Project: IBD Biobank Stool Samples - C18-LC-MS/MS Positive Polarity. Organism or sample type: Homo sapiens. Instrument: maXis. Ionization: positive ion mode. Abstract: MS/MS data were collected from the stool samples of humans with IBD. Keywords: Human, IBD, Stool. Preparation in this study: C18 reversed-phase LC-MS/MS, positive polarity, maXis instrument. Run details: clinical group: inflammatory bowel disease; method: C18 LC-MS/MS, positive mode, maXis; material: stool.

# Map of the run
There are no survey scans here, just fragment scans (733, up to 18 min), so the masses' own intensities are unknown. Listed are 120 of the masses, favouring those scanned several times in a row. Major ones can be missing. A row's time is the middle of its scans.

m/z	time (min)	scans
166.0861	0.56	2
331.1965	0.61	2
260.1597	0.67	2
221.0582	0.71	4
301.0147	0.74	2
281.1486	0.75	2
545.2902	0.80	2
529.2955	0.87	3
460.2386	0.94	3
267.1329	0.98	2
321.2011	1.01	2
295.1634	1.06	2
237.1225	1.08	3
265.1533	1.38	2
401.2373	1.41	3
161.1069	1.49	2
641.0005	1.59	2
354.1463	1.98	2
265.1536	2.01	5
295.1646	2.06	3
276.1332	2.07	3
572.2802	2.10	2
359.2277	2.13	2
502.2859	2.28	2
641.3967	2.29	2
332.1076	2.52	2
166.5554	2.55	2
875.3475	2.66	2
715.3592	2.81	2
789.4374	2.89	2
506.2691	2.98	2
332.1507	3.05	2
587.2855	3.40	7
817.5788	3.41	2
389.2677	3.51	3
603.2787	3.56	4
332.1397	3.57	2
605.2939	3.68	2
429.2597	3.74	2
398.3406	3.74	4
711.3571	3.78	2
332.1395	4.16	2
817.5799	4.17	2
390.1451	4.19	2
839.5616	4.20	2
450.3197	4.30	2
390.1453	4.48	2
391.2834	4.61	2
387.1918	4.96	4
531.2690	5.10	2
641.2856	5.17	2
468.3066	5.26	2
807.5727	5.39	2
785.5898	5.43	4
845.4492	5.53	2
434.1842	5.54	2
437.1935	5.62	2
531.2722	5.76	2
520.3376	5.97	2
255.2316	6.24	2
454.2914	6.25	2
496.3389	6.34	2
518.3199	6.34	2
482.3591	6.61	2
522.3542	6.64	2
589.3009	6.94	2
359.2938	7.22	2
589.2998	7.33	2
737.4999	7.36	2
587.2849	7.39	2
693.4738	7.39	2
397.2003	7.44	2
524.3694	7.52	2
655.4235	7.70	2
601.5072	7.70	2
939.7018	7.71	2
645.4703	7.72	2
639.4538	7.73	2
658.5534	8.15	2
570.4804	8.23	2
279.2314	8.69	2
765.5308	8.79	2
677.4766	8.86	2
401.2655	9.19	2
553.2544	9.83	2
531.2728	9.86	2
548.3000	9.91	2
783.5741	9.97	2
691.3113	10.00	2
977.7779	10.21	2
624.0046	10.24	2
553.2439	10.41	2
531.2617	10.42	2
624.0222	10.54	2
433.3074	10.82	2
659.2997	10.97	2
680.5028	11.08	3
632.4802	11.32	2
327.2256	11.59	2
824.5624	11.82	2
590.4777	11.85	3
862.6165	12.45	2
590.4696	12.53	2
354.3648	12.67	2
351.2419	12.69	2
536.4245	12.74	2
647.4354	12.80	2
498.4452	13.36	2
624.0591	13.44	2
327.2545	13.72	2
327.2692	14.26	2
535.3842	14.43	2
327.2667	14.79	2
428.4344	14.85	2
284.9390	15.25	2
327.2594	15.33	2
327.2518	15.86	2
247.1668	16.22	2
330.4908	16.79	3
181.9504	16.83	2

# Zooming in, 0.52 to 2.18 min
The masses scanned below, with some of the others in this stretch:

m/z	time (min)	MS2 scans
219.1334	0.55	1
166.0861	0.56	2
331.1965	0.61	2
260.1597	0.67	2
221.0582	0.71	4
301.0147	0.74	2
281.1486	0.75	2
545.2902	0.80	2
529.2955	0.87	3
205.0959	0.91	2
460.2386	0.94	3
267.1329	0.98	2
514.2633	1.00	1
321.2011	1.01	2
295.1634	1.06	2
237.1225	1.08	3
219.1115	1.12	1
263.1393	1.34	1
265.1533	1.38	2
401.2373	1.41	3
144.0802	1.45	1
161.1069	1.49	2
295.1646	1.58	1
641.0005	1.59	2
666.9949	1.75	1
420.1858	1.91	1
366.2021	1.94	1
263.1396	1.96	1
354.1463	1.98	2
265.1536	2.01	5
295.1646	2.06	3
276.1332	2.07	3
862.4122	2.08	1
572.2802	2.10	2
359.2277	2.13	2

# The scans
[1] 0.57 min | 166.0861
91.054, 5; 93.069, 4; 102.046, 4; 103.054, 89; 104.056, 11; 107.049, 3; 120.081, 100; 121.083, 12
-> [M+H]+ of Phenylalanine (C9H11NO2); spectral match. C(N)(Cc1ccccc1)C(=O)O.
Annotated peaks:
  91.054 = C7H7+ benzyl/tropylium
  93.069 = C7H9+ from *Cc1ccccc1
  103.054 = C8H7+
  107.049 = C7H7O+
  120.081 = C8H10N+ phenylalanine immonium

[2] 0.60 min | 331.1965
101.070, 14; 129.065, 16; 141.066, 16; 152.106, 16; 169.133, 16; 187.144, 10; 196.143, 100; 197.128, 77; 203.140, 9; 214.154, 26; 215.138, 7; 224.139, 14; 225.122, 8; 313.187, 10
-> Ion C14H27N4O5+, likely [M+H]+ of C14H26N4O5; structure open. (p = 0.95).
Annotated peaks:
  101.070 = C4H9N2O+
  129.065 = C5H9N2O2+
  141.066 = C6H9N2O2+
  152.106 = C9H14NO+
  169.133 = C9H17N2O+
  187.144 = C9H19N2O2+
  196.143 = C10H18N3O+
  197.128 = C10H17N2O2+
  214.154 = C10H20N3O2+
  215.138 = C10H19N2O3+
  224.139 = C11H18N3O2+
  225.122 = C11H17N2O3+
  313.187 = C14H25N4O4+
Possible structures for C14H26N4O5 [M+H]+ (probability):
  Gln-Leu-Ala, CC(C)CC(NC(=O)C(N)CCC(N)=O)C(=O)NC(C)C(=O)O: 0.45
  Gln-Ile-Ala, CCC(C)C(NC(=O)C(N)CCC(N)=O)C(=O)NC(C)C(=O)O: 0.11
  something else: 0.44

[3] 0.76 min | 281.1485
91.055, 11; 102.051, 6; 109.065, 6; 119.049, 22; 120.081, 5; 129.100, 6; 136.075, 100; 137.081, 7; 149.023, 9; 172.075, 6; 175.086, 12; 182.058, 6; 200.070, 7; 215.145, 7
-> [M+H]+ of C14H20N2O4; a weak lead is Tyrosyl-Valine, CC(C)C(NC(=O)C(N)Cc1ccc(O)cc1)C(=O)O or something close to it. (p = 0.57). Likely class: Carboxylic acids and derivatives.
Annotated peaks:
  91.055 = C7H7+
  109.065 = C7H9O+
  119.049 = C8H7O+
  120.081 = C8H10N+
  136.075 = C8H10NO+
  149.023 = C8H5O3+
  172.075 = C11H10NO+
  175.086 = C10H11N2O+
  200.070 = C12H10NO2+

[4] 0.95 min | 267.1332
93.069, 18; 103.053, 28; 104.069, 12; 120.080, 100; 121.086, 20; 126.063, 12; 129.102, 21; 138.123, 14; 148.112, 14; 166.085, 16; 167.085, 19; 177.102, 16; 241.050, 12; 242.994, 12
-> Ion C13H19N2O4+, likely [M+H]+ of C13H18N2O4; structure open. (p = 0.77). Likely class: Carboxylic acids and derivatives.
Annotated peaks:
  93.069 = C7H9+
  103.053 = C8H7+
  120.080 = C8H10N+
  129.102 = C6H13N2O+
  148.112 = C10H14N+
  166.085 = C9H12NO2+
  177.102 = C10H13N2O+

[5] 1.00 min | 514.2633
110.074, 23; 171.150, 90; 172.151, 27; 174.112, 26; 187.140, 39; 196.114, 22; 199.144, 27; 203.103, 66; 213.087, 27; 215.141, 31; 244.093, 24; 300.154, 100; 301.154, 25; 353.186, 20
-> Fragments with one fitting formula: 174.112 C8H16NO3+, 171.150 C9H19N2O+. No formula scored well. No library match.

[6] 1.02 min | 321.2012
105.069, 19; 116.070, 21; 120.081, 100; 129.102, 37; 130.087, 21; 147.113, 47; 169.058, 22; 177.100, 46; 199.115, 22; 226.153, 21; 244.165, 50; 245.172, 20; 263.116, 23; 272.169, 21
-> Fragments with one fitting formula: 129.102 C6H13N2O+, 120.081 C8H10N+, 116.070 C5H10NO2+, 105.069 C8H9+. Tentative formulas, best first: C14H29N2O6+, score 0.11. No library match.

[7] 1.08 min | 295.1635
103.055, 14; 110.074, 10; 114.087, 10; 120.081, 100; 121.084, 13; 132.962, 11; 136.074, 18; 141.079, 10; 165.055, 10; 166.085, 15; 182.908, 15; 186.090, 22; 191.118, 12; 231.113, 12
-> Best ion formula, uncertain: C15H23N2O4+. A better scan would help confirm this. (p = 0.73).
Annotated peaks:
  103.055 = C8H7+
  120.081 = C8H10N+
  166.085 = C9H12NO2+
  186.090 = C12H12NO+
  191.118 = C11H15N2O+
  231.113 = C13H15N2O2+

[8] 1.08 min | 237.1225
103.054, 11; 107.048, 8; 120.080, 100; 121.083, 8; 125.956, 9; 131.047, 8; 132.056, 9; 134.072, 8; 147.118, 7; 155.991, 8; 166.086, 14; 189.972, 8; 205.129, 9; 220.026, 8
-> Ion C12H17N2O3+, likely [M+H]+ of C12H16N2O3; structure open. (p = 0.80).
Annotated peaks:
  103.054 = C8H7+
  107.048 = C7H7O+
  120.080 = C8H10N+
  166.086 = C9H12NO2+
Possible structures for C12H16N2O3 [M+H]+ (probability):
  beta-Ala-Phe, NCCC(=O)NC(Cc1ccccc1)C(=O)O: 0.40
  Ala-phe, CC(N)C(=O)NC(Cc1ccccc1)C(=O)O: 0.07
  2-(ethylcarbamoylamino)-3-phenylpropanoic acid, CCNC(=O)NC(Cc1ccccc1)C(=O)O: 0.03
  something else: 0.50

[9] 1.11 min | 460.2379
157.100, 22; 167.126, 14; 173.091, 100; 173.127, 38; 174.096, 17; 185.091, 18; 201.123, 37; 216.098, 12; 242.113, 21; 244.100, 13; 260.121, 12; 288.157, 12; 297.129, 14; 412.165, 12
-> Fragments with one fitting formula: 173.091 C7H13N2O3+. No formula scored well. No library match.

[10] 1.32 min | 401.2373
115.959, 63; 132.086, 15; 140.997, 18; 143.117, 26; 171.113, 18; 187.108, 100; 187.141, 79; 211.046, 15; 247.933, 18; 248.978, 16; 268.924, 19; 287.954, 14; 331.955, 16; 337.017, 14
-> Best ion formula, uncertain: C18H33N4O6+. A better scan would help confirm this. Some main peaks are unassigned, so the spectrum may be mixed.

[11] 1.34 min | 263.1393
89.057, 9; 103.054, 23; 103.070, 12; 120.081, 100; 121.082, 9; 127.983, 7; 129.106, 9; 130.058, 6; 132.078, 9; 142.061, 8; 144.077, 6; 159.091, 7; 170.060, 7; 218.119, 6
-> Ion C14H19N2O3+, likely [M+H]+ of C14H18N2O3; structure open. (p = 0.85).
Annotated peaks:
  103.054 = C8H7+
  120.081 = C8H10N+
  159.091 = C10H11N2+
  170.060 = C11H8NO+

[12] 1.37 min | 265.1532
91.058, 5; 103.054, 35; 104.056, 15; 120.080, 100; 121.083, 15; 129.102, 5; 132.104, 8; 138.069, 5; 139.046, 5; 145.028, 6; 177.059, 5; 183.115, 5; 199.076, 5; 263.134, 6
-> Ion C14H21N2O3+, likely [M+H]+ of C14H20N2O3; structure open. (p = 0.96).
Annotated peaks:
  103.054 = C8H7+
  120.080 = C8H10N+
  129.102 = C6H13N2O+
  145.028 = C9H5O2+

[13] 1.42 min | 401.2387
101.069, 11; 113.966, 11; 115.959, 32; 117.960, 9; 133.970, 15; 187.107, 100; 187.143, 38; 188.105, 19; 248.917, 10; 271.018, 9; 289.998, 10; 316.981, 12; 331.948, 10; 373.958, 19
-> Ion C18H33N4O6+, likely [M+H]+ of C18H32N4O6; structure open. (p = 0.71).
Annotated peaks:
  187.107 = C8H15N2O3+
  187.143 = C9H19N2O2+
  188.105 = C12H14NO+
Possible structures for C18H32N4O6 [M+H]+ (probability):
  CCC(C)C(NC(=O)C(N)C(C)O)C(=O)N1CCCC1C(=O)NC(C)C(=O)O (in silico): 0.06
  CC(C)CC(NC(=O)C(N)C(C)O)C(=O)N1CCCC1C(=O)NC(C)C(=O)O (in silico): 0.04
  something else: 0.90

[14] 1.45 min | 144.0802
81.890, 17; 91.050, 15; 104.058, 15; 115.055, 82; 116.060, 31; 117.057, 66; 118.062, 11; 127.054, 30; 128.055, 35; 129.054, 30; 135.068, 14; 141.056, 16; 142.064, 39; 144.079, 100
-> Precursor loses NH3 to 127.054. Fragments with one fitting formula: 142.064 C10H8N+, 127.054 C10H7+. No formula scored well. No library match.

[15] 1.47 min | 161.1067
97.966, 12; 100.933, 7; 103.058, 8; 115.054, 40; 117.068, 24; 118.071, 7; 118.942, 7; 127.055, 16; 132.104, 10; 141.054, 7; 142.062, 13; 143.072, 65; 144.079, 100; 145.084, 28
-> Best ion formula, uncertain: C10H13N2+. Another ion of the same compound would help confirm this. (p = 0.73).
Annotated peaks:
  115.054 = C9H7+
  143.072 = C10H9N+•
  144.079 = C10H10N+

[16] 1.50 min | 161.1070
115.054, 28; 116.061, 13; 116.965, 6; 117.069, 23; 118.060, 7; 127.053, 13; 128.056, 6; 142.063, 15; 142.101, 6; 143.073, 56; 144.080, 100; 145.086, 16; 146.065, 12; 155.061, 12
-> Likely Tryptamine, NCCc1c[nH]c2ccccc12 (C10H12N2, [M+H]+). (p = 0.81). Likely class: Indoles and derivatives.
Annotated peaks:
  115.054 = C9H7+
  116.061 = C9H8+•
  117.069 = C9H9+
  143.073 = C10H9N+•
  144.080 = C10H10N+
Possible structures for C10H12N2 [M+H]+ (probability):
  Tryptamine, NCCc1c[nH]c2ccccc12: 0.81
  something else: 0.19

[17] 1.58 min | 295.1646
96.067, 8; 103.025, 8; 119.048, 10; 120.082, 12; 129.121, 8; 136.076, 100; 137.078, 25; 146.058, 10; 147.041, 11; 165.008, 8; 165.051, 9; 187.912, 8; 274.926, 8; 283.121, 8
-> Ion C15H23N2O4+, likely [M+H]+ of C15H22N2O4; structure open. (p = 0.88). Likely class: Carboxylic acids and derivatives.
Annotated peaks:
  119.048 = C8H7O+
  136.076 = C8H10NO+
Possible structures for C15H22N2O4 [M+H]+ (probability):
  CCCCC(NC(=O)C(N)Cc1ccc(O)cc1)C(=O)O: 0.04
  H-Tyr-Ile-OH, CCC(C)C(NC(=O)C(N)Cc1ccc(O)cc1)C(=O)O: 0.03
  H-Tyr-Leu-OH, CC(C)CC(NC(=O)C(N)Cc1ccc(O)cc1)C(=O)O: 0.03
  something else: 0.90

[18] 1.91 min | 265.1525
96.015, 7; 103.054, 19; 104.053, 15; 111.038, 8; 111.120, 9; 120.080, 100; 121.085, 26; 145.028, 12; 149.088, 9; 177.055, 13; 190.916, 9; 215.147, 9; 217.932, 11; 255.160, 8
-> Ion C14H21N2O3+, likely [M+H]+ of C14H20N2O3; structure open. A better scan would help confirm this. (p = 0.84).
Annotated peaks:
  103.054 = C8H7+
  120.080 = C8H10N+
  145.028 = C9H5O2+
Possible structures for C14H20N2O3 [M+H]+ (probability):
  Phenylalanylvaline, CC(C)C(NC(=O)C(N)Cc1ccccc1)C(=O)O: 0.17
  CCOC(=O)C(C)NC(=O)C(N)Cc1ccccc1: 0.12
  something else: 0.71

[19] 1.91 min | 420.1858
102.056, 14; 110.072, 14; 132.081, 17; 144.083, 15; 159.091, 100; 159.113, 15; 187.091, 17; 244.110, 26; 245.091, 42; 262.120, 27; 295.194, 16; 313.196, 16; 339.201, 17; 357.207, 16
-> Fragments with one fitting formula: 159.091 C10H11N2+. No formula scored well. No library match.

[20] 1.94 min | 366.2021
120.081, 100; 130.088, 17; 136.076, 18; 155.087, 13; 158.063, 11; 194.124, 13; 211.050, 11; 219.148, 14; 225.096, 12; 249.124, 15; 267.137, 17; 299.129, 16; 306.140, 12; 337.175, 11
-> Best ion formula, uncertain: C18H28N3O5+.

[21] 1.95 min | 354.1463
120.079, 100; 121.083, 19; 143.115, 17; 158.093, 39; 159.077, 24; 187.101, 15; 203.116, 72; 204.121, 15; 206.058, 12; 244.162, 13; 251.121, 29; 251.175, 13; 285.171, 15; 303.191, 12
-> Best ion formula, uncertain: C16H24N3O4S+. A better scan would help confirm this.

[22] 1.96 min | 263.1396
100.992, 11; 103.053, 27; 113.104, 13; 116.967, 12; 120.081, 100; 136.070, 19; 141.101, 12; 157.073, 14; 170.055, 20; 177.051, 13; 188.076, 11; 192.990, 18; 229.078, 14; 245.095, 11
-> Fragments with one fitting formula: 120.081 C8H10N+, 103.053 C8H7+. Tentative formulas, best first: C14H19N2O3+, score 0.09. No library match.

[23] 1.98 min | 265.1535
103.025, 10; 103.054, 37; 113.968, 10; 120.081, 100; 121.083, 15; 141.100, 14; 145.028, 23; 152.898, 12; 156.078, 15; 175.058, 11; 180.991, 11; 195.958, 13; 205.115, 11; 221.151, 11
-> Best ion formula, uncertain: C14H21N2O3+. (p = 0.57).
Annotated peaks:
  103.054 = C8H7+
  120.081 = C8H10N+
  145.028 = C9H5O2+

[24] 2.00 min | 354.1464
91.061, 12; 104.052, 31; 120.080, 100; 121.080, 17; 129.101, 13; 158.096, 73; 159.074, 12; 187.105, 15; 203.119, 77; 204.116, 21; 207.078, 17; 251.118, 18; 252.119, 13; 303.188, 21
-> [M+H]+ of C16H23N3O4S; a weak lead is Phe-Met-Gly, CSCCC(NC(=O)C(N)Cc1ccccc1)C(=O)NCC(=O)O or something close to it. (p = 0.50).
Annotated peaks:
  104.052 = C4H10NS+
  120.080 = C8H10N+
  129.101 = C6H13N2O+
  158.096 = C11H12N+
  204.116 = C8H18N3OS+
  251.118 = C16H15N2O+
Possible structures for C16H23N3O4S [M+H]+ (probability):
  Phe-Met-Gly, CSCCC(NC(=O)C(N)Cc1ccccc1)C(=O)NCC(=O)O: 0.23
  Met-Phe-Gly, CSCCC(N)C(=O)NC(Cc1ccccc1)C(=O)NCC(=O)O: 0.15
  Phe-Gly-Met, CSCCC(NC(=O)CNC(=O)C(N)Cc1ccccc1)C(=O)O: 0.10
  Gly-Phe-Met, CSCCC(NC(=O)C(Cc1ccccc1)NC(=O)CN)C(=O)O: 0.04
  something else: 0.48

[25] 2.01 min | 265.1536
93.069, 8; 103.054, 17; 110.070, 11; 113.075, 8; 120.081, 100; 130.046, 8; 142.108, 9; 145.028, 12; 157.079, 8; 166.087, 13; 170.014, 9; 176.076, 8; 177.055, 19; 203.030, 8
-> Ion C14H21N2O3+, likely [M+H]+ of C14H20N2O3; structure open. (p = 0.79).
Annotated peaks:
  93.069 = C7H9+
  103.054 = C8H7+
  120.081 = C8H10N+
  145.028 = C9H5O2+

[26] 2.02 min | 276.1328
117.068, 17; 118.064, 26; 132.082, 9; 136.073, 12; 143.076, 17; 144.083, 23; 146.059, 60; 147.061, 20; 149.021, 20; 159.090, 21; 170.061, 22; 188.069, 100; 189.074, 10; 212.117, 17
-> Best ion formula, uncertain: C14H18N3O3+. (p = 0.70).
Annotated peaks:
  118.064 = C8H8N+
  146.059 = C9H8NO+
  188.069 = C11H10NO2+
  212.117 = C13H14N3+

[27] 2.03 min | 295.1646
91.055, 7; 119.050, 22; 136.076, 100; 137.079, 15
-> Ion C15H23N2O4+, likely [M+H]+ of C15H22N2O4; structure open. A better scan would help confirm this. (p = 0.89).
Annotated peaks:
  119.050 = C8H7O+
  136.076 = C8H10NO+

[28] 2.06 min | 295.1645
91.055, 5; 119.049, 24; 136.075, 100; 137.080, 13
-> H-Tyr-Leu-OH, CC(C)CC(NC(=O)C(N)Cc1ccc(O)cc1)C(=O)O or a close isomer (C15H22N2O4, [M+H]+). (p = 0.92).
Annotated peaks:
  91.055 = C7H7+
  119.049 = C8H7O+
  136.075 = C8H10NO+
Possible structures for C15H22N2O4 [M+H]+ (probability):
  H-Tyr-Leu-OH, CC(C)CC(NC(=O)C(N)Cc1ccc(O)cc1)C(=O)O: 0.39
  H-Tyr-Ile-OH, CCC(C)C(NC(=O)C(N)Cc1ccc(O)cc1)C(=O)O: 0.09
  something else: 0.52

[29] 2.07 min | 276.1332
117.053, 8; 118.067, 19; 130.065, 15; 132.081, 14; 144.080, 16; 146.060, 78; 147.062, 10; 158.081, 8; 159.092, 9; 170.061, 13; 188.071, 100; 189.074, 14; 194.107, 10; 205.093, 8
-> Ion C14H18N3O3+, likely [M+H]+ of C14H17N3O3; structure open. A better scan would help confirm this. (p = 0.73).
Annotated peaks:
  117.053 = C5H9O3+
  130.065 = C9H8N+
  144.080 = C10H10N+
  146.060 = C9H8NO+
  158.081 = C7H12NO3+
  188.071 = C11H10NO2+
Possible structures for C14H17N3O3 [M+H]+ (probability):
  Alanyl-tryptophan, CC(N)C(=O)NC(Cc1c[nH]c2ccccc12)C(=O)O: 0.25
  2-(3-aminopropanoylamino)-3-(1H-indol-3-yl)propanoic acid, NCCC(=O)NC(Cc1c[nH]c2ccccc12)C(=O)O (in silico): 0.05
  tryptophylalanine, CC(NC(=O)C(N)Cc1c[nH]c2ccccc12)C(=O)O: 0.03
  2-(ethylcarbamoylamino)-3-(1H-indol-3-yl)propanoic acid, CCNC(=O)NC(Cc1c[nH]c2ccccc12)C(=O)O: 0.03
  something else: 0.64

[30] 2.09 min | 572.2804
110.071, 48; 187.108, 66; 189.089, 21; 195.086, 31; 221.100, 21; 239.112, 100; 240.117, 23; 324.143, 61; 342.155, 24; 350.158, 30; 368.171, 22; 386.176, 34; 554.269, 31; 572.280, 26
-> Ion C27H38N7O7+, likely [M+H]+ of C27H37N7O7; structure open. A better scan would help confirm this. (p = 0.93).
Annotated peaks:
  110.071 = C5H8N3+
  187.108 = C8H15N2O3+
  189.089 = C12H13O2+
  554.269 = C27H36N7O6+
  572.280 = C27H38N7O7+ (precursor)
Possible structures for C27H37N7O7 [M+H]+ (probability):
  CC(NC(=O)C1CCCN1C(=O)C(Cc1ccccc1)NC(=O)C(NC(=O)C(N)Cc1cnc[nH]1)C(C)O)C(=O)O (in silico): 0.19
  something else: 0.81

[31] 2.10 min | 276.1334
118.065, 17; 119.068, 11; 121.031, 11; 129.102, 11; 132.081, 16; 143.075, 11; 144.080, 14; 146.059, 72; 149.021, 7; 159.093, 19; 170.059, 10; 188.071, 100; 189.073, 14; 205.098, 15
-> Best ion formula, uncertain: C14H18N3O3+. A better scan would help confirm this.

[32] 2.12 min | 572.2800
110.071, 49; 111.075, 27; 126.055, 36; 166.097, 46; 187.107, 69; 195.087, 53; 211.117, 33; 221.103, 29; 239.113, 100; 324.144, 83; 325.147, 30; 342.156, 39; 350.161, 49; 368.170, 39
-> Ion C27H38N7O7+, likely [M+H]+ of C27H37N7O7; structure open. (p = 0.92).
Annotated peaks:
  110.071 = C5H8N3+
  126.055 = C6H8NO2+
  166.097 = C8H12N3O+
  187.107 = C8H15N2O3+
  211.117 = C8H19O6+
  221.103 = C10H13N4O2+
  239.113 = C10H15N4O3+
  350.161 = C19H20N5O2+
Possible structures for C27H37N7O7 [M+H]+ (probability):
  CC(NC(=O)C1CCCN1C(=O)C(Cc1ccccc1)NC(=O)C(NC(=O)C(N)Cc1cnc[nH]1)C(C)O)C(=O)O (in silico): 0.21
  something else: 0.79

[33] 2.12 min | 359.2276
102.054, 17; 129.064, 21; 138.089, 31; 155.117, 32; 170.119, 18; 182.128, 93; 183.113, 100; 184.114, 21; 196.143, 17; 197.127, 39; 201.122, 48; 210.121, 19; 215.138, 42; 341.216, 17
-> Best ion formula, uncertain: C16H31N4O5+. (p = 0.54).
Annotated peaks:
  102.054 = C4H8NO2+
  138.089 = C6H10N4+•
  155.117 = C8H15N2O+
  182.128 = C9H16N3O+
  183.113 = C9H15N2O2+
  196.143 = C10H18N3O+
  197.127 = C10H17N2O2+
  201.122 = C9H17N2O3+
  215.138 = C10H19N2O3+
  341.216 = C16H29N4O4+

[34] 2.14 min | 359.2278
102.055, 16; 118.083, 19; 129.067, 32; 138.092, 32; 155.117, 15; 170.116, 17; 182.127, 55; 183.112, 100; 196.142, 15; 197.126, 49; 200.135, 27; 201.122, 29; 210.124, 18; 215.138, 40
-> Best ion formula, uncertain: C16H31N4O5+. (p = 0.52).
Annotated peaks:
  102.055 = C4H8NO2+
  155.117 = C8H15N2O+
  170.116 = C9H16NO2+
  182.127 = C9H16N3O+
  183.112 = C9H15N2O2+
  201.122 = C9H17N2O3+
  210.124 = C10H16N3O2+
  215.138 = C10H19N2O3+

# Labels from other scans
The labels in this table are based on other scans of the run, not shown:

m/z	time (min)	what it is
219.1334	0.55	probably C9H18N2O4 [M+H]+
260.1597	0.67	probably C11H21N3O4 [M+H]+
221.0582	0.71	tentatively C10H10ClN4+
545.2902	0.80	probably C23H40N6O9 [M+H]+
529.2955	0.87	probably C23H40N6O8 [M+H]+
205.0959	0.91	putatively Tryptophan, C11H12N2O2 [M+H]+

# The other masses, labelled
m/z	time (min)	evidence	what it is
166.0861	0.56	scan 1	putatively Phenylalanine, C9H11NO2 [M+H]+
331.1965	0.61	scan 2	probably C14H26N4O5 [M+H]+
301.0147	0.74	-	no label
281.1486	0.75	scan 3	tentatively Tyrosyl-Valine or an isomer, C14H20N2O4 [M+H]+
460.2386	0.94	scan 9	no label
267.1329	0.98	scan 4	probably C13H18N2O4 [M+H]+
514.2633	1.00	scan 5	no label
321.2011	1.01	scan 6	no label
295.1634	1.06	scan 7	tentatively C15H23N2O4+
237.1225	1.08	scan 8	probably C12H16N2O3 [M+H]+
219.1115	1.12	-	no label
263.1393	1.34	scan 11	probably C14H18N2O3 [M+H]+
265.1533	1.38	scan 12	probably C14H20N2O3 [M+H]+
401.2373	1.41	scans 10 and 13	probably C18H32N4O6 [M+H]+
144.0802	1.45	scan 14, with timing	probably [M+H-NH3]+ of the molecule that gives 161.1069 (likely Tryptamine)
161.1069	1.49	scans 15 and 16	likely Tryptamine, C10H12N2 [M+H]+
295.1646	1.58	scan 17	probably C15H22N2O4 [M+H]+
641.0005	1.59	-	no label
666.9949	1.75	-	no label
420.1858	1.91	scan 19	no label
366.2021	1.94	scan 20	tentatively C18H28N3O5+
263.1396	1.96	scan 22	no label
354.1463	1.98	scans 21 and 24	tentatively Phe-Met-Gly or an isomer, C16H23N3O4S [M+H]+
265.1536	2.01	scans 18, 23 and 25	probably C14H20N2O3 [M+H]+
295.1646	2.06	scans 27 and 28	H-Tyr-Leu-OH or an isomer, C15H22N2O4 [M+H]+
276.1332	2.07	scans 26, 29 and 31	probably C14H17N3O3 [M+H]+
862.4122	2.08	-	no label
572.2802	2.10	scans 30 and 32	probably C27H37N7O7 [M+H]+
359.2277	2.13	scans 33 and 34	tentatively C16H31N4O5+

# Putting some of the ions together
- At 1.49 min, 2 masses probably come from one molecule, likely Tryptamine (C10H12N2): 161.1069 [M+H]+ and 144.0802 [M+H-NH3]+.